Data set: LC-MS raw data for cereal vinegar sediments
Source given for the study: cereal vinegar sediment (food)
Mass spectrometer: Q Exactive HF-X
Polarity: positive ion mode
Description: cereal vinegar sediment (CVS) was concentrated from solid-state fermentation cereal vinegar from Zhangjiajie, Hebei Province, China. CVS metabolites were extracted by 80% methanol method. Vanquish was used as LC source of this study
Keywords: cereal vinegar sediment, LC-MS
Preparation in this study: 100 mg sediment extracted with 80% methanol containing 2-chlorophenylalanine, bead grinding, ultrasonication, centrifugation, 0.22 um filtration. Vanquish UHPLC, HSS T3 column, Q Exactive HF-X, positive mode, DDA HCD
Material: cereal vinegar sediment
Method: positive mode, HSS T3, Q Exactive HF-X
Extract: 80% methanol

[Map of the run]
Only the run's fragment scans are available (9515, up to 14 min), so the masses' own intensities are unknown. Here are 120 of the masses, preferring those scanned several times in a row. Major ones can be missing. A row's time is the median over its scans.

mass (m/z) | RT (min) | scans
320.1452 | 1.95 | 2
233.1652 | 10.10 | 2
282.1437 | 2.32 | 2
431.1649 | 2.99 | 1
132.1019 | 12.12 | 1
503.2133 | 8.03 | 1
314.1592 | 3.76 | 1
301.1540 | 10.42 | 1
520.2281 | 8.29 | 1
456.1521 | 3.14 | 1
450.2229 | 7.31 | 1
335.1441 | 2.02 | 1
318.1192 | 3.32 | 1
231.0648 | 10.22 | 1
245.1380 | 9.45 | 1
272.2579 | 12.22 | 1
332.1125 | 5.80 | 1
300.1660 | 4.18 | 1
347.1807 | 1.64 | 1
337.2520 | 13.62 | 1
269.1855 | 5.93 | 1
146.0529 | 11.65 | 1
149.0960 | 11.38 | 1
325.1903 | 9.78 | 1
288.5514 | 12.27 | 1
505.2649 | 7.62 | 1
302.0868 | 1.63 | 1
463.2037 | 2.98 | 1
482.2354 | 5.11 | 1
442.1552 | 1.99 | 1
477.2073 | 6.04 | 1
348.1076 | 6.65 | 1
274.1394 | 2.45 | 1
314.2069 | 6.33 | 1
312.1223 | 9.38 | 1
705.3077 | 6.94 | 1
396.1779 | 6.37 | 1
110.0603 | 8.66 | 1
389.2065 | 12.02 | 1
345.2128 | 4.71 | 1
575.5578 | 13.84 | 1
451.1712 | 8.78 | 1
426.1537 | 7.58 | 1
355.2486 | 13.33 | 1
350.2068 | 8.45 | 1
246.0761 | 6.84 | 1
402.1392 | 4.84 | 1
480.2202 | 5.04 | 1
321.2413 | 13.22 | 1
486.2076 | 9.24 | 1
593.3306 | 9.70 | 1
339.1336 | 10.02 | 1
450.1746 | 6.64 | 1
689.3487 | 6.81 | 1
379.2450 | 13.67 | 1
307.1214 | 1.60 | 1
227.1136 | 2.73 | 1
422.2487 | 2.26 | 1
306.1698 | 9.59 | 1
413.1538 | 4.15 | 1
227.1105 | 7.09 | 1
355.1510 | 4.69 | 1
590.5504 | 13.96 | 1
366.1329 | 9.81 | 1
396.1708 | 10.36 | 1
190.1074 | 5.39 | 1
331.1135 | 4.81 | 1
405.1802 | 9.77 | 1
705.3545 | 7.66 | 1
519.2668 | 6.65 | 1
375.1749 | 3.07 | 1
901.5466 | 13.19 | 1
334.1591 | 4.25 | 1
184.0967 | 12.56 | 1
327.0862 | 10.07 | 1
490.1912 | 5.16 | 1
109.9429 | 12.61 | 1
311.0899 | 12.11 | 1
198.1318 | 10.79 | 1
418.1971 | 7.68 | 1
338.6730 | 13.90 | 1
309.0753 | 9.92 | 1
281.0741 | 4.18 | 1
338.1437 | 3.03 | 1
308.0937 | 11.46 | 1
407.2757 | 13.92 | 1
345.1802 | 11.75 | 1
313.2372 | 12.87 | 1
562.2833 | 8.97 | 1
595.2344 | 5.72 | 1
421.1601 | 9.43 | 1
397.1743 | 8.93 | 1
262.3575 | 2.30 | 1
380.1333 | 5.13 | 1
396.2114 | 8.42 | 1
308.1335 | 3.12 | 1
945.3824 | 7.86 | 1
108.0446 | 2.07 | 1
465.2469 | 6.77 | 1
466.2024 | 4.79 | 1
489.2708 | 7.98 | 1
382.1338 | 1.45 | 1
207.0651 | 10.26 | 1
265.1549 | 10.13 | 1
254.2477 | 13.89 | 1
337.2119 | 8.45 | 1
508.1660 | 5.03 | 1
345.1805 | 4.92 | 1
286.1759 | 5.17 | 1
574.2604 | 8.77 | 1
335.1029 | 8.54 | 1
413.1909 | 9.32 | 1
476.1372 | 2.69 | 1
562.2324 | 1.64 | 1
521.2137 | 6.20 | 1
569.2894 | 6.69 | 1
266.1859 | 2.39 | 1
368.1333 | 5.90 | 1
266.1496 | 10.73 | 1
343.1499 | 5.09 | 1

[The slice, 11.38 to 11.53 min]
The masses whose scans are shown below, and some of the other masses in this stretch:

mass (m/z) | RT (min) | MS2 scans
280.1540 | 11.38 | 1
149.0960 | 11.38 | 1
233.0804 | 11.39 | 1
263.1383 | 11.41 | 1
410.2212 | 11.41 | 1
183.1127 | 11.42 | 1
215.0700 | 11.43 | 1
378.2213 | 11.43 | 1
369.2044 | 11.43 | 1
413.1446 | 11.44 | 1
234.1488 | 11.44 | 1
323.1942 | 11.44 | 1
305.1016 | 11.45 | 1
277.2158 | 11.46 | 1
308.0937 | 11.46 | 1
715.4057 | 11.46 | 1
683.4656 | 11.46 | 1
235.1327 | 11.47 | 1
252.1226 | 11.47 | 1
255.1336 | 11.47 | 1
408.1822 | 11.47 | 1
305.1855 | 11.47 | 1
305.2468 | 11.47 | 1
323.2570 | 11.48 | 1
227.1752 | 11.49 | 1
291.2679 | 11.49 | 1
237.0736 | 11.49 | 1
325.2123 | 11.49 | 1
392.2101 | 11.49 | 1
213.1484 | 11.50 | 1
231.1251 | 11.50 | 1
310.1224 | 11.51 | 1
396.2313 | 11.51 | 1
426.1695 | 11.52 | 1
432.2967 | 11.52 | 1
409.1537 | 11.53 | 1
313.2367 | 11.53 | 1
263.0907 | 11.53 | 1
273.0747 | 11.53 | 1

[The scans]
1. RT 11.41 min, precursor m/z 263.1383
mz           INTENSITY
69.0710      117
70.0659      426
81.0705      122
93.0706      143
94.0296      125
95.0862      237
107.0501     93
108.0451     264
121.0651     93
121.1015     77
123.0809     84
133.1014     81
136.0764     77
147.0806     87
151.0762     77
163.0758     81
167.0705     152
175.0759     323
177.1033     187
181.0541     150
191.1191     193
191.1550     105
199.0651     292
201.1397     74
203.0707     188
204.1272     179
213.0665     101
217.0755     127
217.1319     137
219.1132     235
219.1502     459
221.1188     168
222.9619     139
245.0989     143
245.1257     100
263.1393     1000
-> Tentative composition C14H19N2O3+.
Peaks: 69.0710 C5H9+; 70.0659 C4H8N+; 81.0705 C6H9+; 93.0706 C7H9+; 94.0296 C5H4NO+; 95.0862 C7H11+; 107.0501 C7H7O+; 108.0451 C6H6NO+; 121.0651 C8H9O+; 121.1015 C9H13+; 123.0809 C8H11O+; 133.1014 C10H13+; 136.0764 C8H10NO+; 147.0806 C10H11O+; 151.0762 C9H11O2+; 163.0758 C10H11O2+; 167.0705 C9H11O3+; 175.0759 C11H11O2+; 177.1033 C10H13N2O+; 191.1191 C11H15N2O+; 191.1550 C12H19N2+; 201.1397 C13H17N2+; 203.0707 C12H11O3+; 204.1272 C12H16N2O+•; 219.1132 C12H15N2O2+; 219.1502 C13H19N2O+; 221.1188 C13H17O3+; 263.1393 C14H19N2O3+ precursor

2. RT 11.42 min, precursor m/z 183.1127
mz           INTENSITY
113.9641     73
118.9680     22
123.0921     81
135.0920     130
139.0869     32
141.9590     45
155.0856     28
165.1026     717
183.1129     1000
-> The ion is C9H15N2O2+.
Peaks: 123.0921 C7H11N2+; 135.0920 C8H11N2+; 139.0869 C7H11N2O+; 165.1026 C9H13N2O+; 183.1129 C9H15N2O2+ precursor

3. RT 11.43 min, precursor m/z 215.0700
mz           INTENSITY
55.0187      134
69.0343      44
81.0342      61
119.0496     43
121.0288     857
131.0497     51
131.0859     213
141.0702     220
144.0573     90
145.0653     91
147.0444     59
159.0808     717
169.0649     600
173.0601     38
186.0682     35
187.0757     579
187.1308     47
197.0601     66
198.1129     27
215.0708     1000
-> Likely formula C13H10O3 ([M+H]+, ion C13H11O3+).
Peaks: 55.0187 C3H3O+; 69.0343 C4H5O+; 81.0342 C5H5O+; 119.0496 C8H7O+; 121.0288 C7H5O2+; 131.0497 C9H7O+; 131.0859 C10H11+; 141.0702 C11H9+; 144.0573 C10H8O+•; 145.0653 C10H9O+; 147.0444 C9H7O2+; 159.0808 C11H11O+; 169.0649 C12H9O+; 173.0601 C11H9O2+; 187.0757 C12H11O2+; 197.0601 C13H9O2+; 215.0708 C13H11O3+ precursor

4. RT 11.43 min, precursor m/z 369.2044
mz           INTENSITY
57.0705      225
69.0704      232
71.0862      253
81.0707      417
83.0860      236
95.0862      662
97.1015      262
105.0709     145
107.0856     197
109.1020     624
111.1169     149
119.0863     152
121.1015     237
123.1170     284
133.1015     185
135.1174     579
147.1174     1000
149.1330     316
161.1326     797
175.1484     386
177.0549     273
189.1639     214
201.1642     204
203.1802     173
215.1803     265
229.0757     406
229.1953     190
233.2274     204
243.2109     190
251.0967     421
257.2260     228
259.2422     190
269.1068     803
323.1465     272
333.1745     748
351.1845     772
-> By mass alone: 161.1326 C12H17+, 149.1330 C11H17+, 147.1174 C11H15+, 135.1174 C10H15+, 133.1015 C10H13+, 123.1170 C9H15+, 121.1015 C9H13+, 119.0863 C9H11+, 111.1169 C8H15+, 109.1020 C8H13+, 107.0856 C8H11+, 105.0709 C8H9+, 97.1015 C7H13+, 95.0862 C7H11+, 83.0860 C6H11+, 81.0707 C6H9+, 71.0862 C5H11+, 69.0704 C5H9+, 57.0705 C4H9+.

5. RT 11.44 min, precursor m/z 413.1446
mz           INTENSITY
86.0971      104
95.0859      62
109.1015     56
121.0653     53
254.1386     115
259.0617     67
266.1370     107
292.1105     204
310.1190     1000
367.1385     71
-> By mass alone: 121.0653 C8H9O+, 109.1015 C8H13+, 95.0859 C7H11+, 86.0971 C5H12N+.

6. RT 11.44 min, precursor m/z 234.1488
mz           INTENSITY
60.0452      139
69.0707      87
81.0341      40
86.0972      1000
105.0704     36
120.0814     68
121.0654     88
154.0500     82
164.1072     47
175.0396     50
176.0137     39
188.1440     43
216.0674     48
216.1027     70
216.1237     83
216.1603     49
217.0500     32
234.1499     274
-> The ion is C14H20NO2+.
Peaks: 60.0452 C2H6NO+; 69.0707 C5H9+; 81.0341 C5H5O+; 86.0972 C5H12N+; 120.0814 C8H10N+; 121.0654 C8H9O+; 164.1072 C10H14NO+; 188.1440 C13H18N+; 234.1499 C14H20NO2+ precursor

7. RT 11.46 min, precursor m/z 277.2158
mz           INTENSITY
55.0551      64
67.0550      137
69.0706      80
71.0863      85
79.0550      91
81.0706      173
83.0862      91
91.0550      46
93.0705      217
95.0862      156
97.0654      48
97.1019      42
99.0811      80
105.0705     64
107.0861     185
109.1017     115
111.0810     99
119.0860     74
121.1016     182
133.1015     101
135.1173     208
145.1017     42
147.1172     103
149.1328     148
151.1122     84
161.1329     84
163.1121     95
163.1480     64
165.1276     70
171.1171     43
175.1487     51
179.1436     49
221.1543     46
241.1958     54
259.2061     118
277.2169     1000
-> The ion is C18H29O2+.
Peaks: 55.0551 C4H7+; 67.0550 C5H7+; 69.0706 C5H9+; 71.0863 C5H11+; 79.0550 C6H7+; 81.0706 C6H9+; 83.0862 C6H11+; 91.0550 C7H7+; 93.0705 C7H9+; 95.0862 C7H11+; 97.0654 C6H9O+; 97.1019 C7H13+; 99.0811 C6H11O+; 105.0705 C8H9+; 107.0861 C8H11+; 109.1017 C8H13+; 111.0810 C7H11O+; 119.0860 C9H11+; 121.1016 C9H13+; 133.1015 C10H13+; 135.1173 C10H15+; 145.1017 C11H13+; 147.1172 C11H15+; 149.1328 C11H17+; 151.1122 C10H15O+; 161.1329 C12H17+; 163.1121 C11H15O+; 163.1480 C12H19+; 165.1276 C11H17O+; 175.1487 C13H19+; 179.1436 C12H19O+; 221.1543 C14H21O2+; 241.1958 C18H25+; 259.2061 C18H27O+; 277.2169 C18H29O2+ precursor

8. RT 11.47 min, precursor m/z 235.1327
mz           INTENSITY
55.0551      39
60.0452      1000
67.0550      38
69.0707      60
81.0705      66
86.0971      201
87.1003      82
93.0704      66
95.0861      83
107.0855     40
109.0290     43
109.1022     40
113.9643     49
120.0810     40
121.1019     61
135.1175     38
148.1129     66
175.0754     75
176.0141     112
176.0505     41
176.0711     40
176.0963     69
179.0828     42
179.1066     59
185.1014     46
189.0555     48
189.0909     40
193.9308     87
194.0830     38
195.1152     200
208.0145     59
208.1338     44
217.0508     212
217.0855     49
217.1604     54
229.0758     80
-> By mass alone: 121.1019 C9H13+, 95.0861 C7H11+, 93.0704 C7H9+, 86.0971 C5H12N+, 81.0705 C6H9+, 69.0707 C5H9+, 60.0452 C2H6NO+. Often a marker: 86.0971 (leucine or isoleucine immonium); isomers are possible.

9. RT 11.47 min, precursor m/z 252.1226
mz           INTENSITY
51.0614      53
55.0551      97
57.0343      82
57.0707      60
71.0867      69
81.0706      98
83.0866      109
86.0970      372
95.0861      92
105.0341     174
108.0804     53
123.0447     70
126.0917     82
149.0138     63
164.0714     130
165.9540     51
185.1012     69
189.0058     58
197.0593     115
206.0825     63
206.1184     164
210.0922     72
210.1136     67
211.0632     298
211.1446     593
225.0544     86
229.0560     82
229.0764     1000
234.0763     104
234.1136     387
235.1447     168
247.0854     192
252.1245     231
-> Likely formula C13H17NO4 ([M+H]+, ion C13H18NO4+). Some main peaks are unassigned, so the spectrum may be mixed.

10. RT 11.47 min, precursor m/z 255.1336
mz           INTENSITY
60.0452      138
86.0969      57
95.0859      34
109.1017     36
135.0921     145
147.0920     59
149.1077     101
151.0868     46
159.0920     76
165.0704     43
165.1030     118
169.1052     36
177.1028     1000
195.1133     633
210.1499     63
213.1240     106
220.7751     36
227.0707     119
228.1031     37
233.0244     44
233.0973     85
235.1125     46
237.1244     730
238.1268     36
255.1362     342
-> Likely formula C12H18N2O4 ([M+H]+, ion C12H19N2O4+).
Peaks: 60.0452 C2H6NO+; 86.0969 C5H12N+; 135.0921 C8H11N2+; 147.0920 C9H11N2+; 149.1077 C9H13N2+; 151.0868 C8H11N2O+; 159.0920 C10H11N2+; 165.1030 C9H13N2O+; 177.1028 C10H13N2O+; 195.1133 C10H15N2O2+; 213.1240 C10H17N2O3+; 237.1244 C12H17N2O3+; 255.1362 C12H19N2O4+ precursor

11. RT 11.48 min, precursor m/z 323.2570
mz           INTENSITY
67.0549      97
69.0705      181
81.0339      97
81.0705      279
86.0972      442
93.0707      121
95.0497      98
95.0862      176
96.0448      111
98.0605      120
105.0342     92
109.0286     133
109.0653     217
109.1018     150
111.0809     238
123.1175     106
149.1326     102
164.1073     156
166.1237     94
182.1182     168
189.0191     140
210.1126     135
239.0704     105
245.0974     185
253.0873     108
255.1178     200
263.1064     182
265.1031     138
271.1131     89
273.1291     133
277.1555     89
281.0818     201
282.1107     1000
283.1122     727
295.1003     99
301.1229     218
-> By mass alone: 149.1326 C11H17+, 123.1175 C9H15+, 111.0809 C7H11O+, 109.1018 C8H13+, 109.0653 C7H9O+, 109.0286 C6H5O2+, 98.0605 C5H8NO+, 96.0448 C5H6NO+, 95.0862 C7H11+, 95.0497 C6H7O+, 93.0707 C7H9+, 86.0972 C5H12N+, 81.0705 C6H9+, 81.0339 C5H5O+, 69.0705 C5H9+, 67.0549 C5H7+. Often a marker: 86.0972 (leucine or isoleucine immonium); isomers are possible.

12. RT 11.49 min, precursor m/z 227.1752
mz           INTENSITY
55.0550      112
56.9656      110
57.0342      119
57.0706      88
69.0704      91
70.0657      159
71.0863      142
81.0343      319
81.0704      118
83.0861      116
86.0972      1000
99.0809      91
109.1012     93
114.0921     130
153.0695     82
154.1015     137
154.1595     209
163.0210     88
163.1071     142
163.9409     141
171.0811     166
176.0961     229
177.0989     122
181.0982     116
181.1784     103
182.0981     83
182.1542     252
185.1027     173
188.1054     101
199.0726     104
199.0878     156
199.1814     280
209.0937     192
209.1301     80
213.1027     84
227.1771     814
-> The ion is C12H23N2O2+. Likely class: Carboxylic acids and derivatives.
Peaks: 55.0550 C4H7+; 57.0342 C3H5O+; 57.0706 C4H9+; 69.0704 C5H9+; 70.0657 C4H8N+; 71.0863 C5H11+; 81.0343 C5H5O+; 81.0704 C6H9+; 83.0861 C6H11+; 86.0972 C5H12N+; 99.0809 C6H11O+; 109.1012 C8H13+; 114.0921 C6H12NO+; 154.1595 C10H20N+; 182.1542 C11H20NO+; 199.1814 C11H23N2O+; 227.1771 C12H23N2O2+ precursor
Possible structures (probability): 0.24 Leucylleucine, CC(C)CC(N)C(=O)NC(CC(C)C)C(=O)O as [M+H-H2O]+; 0.15 Cyclo-(Leu-Ile), CCC(C)C1N=C(O)C(CC(C)C)N=C1O as [M+H]+; 0.09 Cyclo(L-leucyl-leucyl), CC(C)CC1NC(=O)C(CC(C)C)NC1=O as [M+H]+; 0.04 H-Ile-Leu-OH, CCC(C)C(N)C(=O)NC(CC(C)C)C(=O)O as [M+H-H2O]+; 0.48 none of these

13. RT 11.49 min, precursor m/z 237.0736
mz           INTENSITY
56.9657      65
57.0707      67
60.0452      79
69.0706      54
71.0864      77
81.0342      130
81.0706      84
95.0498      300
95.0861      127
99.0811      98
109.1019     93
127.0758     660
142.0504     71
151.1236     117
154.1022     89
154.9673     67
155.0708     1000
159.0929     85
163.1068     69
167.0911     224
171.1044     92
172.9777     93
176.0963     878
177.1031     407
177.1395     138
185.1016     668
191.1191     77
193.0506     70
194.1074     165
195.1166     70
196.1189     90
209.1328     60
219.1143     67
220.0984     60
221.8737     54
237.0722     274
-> By mass alone: 155.0708 C8H11O3+, 142.0504 C6H8NO3+, 127.0758 C7H11O2+, 109.1019 C8H13+, 99.0811 C6H11O+, 95.0861 C7H11+, 95.0498 C6H7O+, 81.0706 C6H9+, 81.0342 C5H5O+, 71.0864 C5H11+, 69.0706 C5H9+, 60.0452 C2H6NO+, 57.0707 C4H9+.

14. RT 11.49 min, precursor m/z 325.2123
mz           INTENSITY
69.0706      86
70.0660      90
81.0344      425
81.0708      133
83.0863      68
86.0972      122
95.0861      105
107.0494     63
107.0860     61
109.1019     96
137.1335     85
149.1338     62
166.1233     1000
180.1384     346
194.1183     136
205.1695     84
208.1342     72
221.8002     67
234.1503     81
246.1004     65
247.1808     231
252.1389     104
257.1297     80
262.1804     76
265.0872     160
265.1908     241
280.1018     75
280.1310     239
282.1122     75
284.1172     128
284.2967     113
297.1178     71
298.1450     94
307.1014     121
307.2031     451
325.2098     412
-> Tentative composition C17H29N2O4+.
Peaks: 69.0706 C5H9+; 70.0660 C4H8N+; 81.0344 C5H5O+; 81.0708 C6H9+; 83.0863 C6H11+; 86.0972 C5H12N+; 95.0861 C7H11+; 107.0494 C7H7O+; 107.0860 C8H11+; 109.1019 C8H13+; 137.1335 C10H17+; 149.1338 C11H17+; 166.1233 C10H16NO+; 180.1384 C11H18NO+; 194.1183 C11H16NO2+; 208.1342 C12H18NO2+; 234.1503 C14H20NO2+; 247.1808 C15H23N2O+; 262.1804 C16H24NO2+; 307.2031 C17H27N2O3+; 325.2098 C17H29N2O4+ precursor

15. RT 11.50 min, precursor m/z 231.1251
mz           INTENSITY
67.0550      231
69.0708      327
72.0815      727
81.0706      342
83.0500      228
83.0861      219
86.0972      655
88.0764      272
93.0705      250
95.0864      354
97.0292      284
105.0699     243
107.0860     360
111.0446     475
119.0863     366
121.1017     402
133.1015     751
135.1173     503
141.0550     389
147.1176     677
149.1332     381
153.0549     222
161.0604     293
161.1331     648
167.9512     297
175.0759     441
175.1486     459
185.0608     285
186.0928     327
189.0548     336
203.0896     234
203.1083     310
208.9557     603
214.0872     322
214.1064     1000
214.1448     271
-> By mass alone: 161.1331 C12H17+, 149.1332 C11H17+, 141.0550 C7H9O3+, 135.1173 C10H15+, 121.1017 C9H13+, 111.0446 C6H7O2+, 107.0860 C8H11+, 97.0292 C5H5O2+, 95.0864 C7H11+, 93.0705 C7H9+, 88.0764 C4H10NO+, 86.0972 C5H12N+, 83.0861 C6H11+, 83.0500 C5H7O+, 81.0706 C6H9+, 72.0815 C4H10N+, 69.0708 C5H9+, 67.0550 C5H7+. Often a marker: 86.0972 (leucine or isoleucine immonium); isomers are possible.

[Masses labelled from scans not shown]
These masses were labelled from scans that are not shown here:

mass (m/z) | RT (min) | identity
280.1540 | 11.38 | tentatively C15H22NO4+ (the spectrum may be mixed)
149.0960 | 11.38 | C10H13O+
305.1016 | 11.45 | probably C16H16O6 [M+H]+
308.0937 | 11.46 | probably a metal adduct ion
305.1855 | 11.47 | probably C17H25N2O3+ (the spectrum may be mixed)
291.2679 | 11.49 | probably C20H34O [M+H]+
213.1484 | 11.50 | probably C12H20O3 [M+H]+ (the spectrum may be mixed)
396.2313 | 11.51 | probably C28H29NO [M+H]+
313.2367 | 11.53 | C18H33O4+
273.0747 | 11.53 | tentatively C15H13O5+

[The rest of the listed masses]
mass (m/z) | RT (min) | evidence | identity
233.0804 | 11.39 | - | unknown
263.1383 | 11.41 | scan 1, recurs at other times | tentatively C14H19N2O3+ (perhaps background, or a peak's tail)
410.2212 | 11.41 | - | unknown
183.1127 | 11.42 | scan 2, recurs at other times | C9H15N2O2+ (perhaps background, or a peak's tail)
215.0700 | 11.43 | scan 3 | probably C13H10O3 [M+H]+
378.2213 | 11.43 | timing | probably [M+H-H2O]+ of the molecule that gives 396.2313 (C28H29NO)
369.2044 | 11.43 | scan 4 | unknown
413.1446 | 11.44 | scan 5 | unknown
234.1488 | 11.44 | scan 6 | C14H20NO2+
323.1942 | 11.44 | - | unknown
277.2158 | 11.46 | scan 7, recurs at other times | C18H29O2+ (perhaps background, or a peak's tail)
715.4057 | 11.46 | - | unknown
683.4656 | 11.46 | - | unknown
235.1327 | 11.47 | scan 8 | unknown
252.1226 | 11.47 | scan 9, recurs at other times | probably C13H17NO4 [M+H]+ (the spectrum may be mixed) (perhaps background, or a peak's tail)
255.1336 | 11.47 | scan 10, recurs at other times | probably C12H18N2O4 [M+H]+ (perhaps background, or a peak's tail)
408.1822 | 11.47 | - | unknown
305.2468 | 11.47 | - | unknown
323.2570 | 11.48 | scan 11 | unknown
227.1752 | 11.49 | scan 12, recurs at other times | C12H23N2O2+ (perhaps background, or a peak's tail)
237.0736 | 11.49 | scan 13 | unknown
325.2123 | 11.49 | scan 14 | tentatively C17H29N2O4+
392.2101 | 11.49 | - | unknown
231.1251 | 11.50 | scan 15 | unknown
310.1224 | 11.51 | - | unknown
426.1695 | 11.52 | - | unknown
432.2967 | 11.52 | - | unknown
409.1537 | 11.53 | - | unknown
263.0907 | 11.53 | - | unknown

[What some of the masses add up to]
- At 11.51 min, 2 masses probably come from one molecule, C28H29NO: 396.2313 [M+H]+ and 378.2213 [M+H-H2O]+.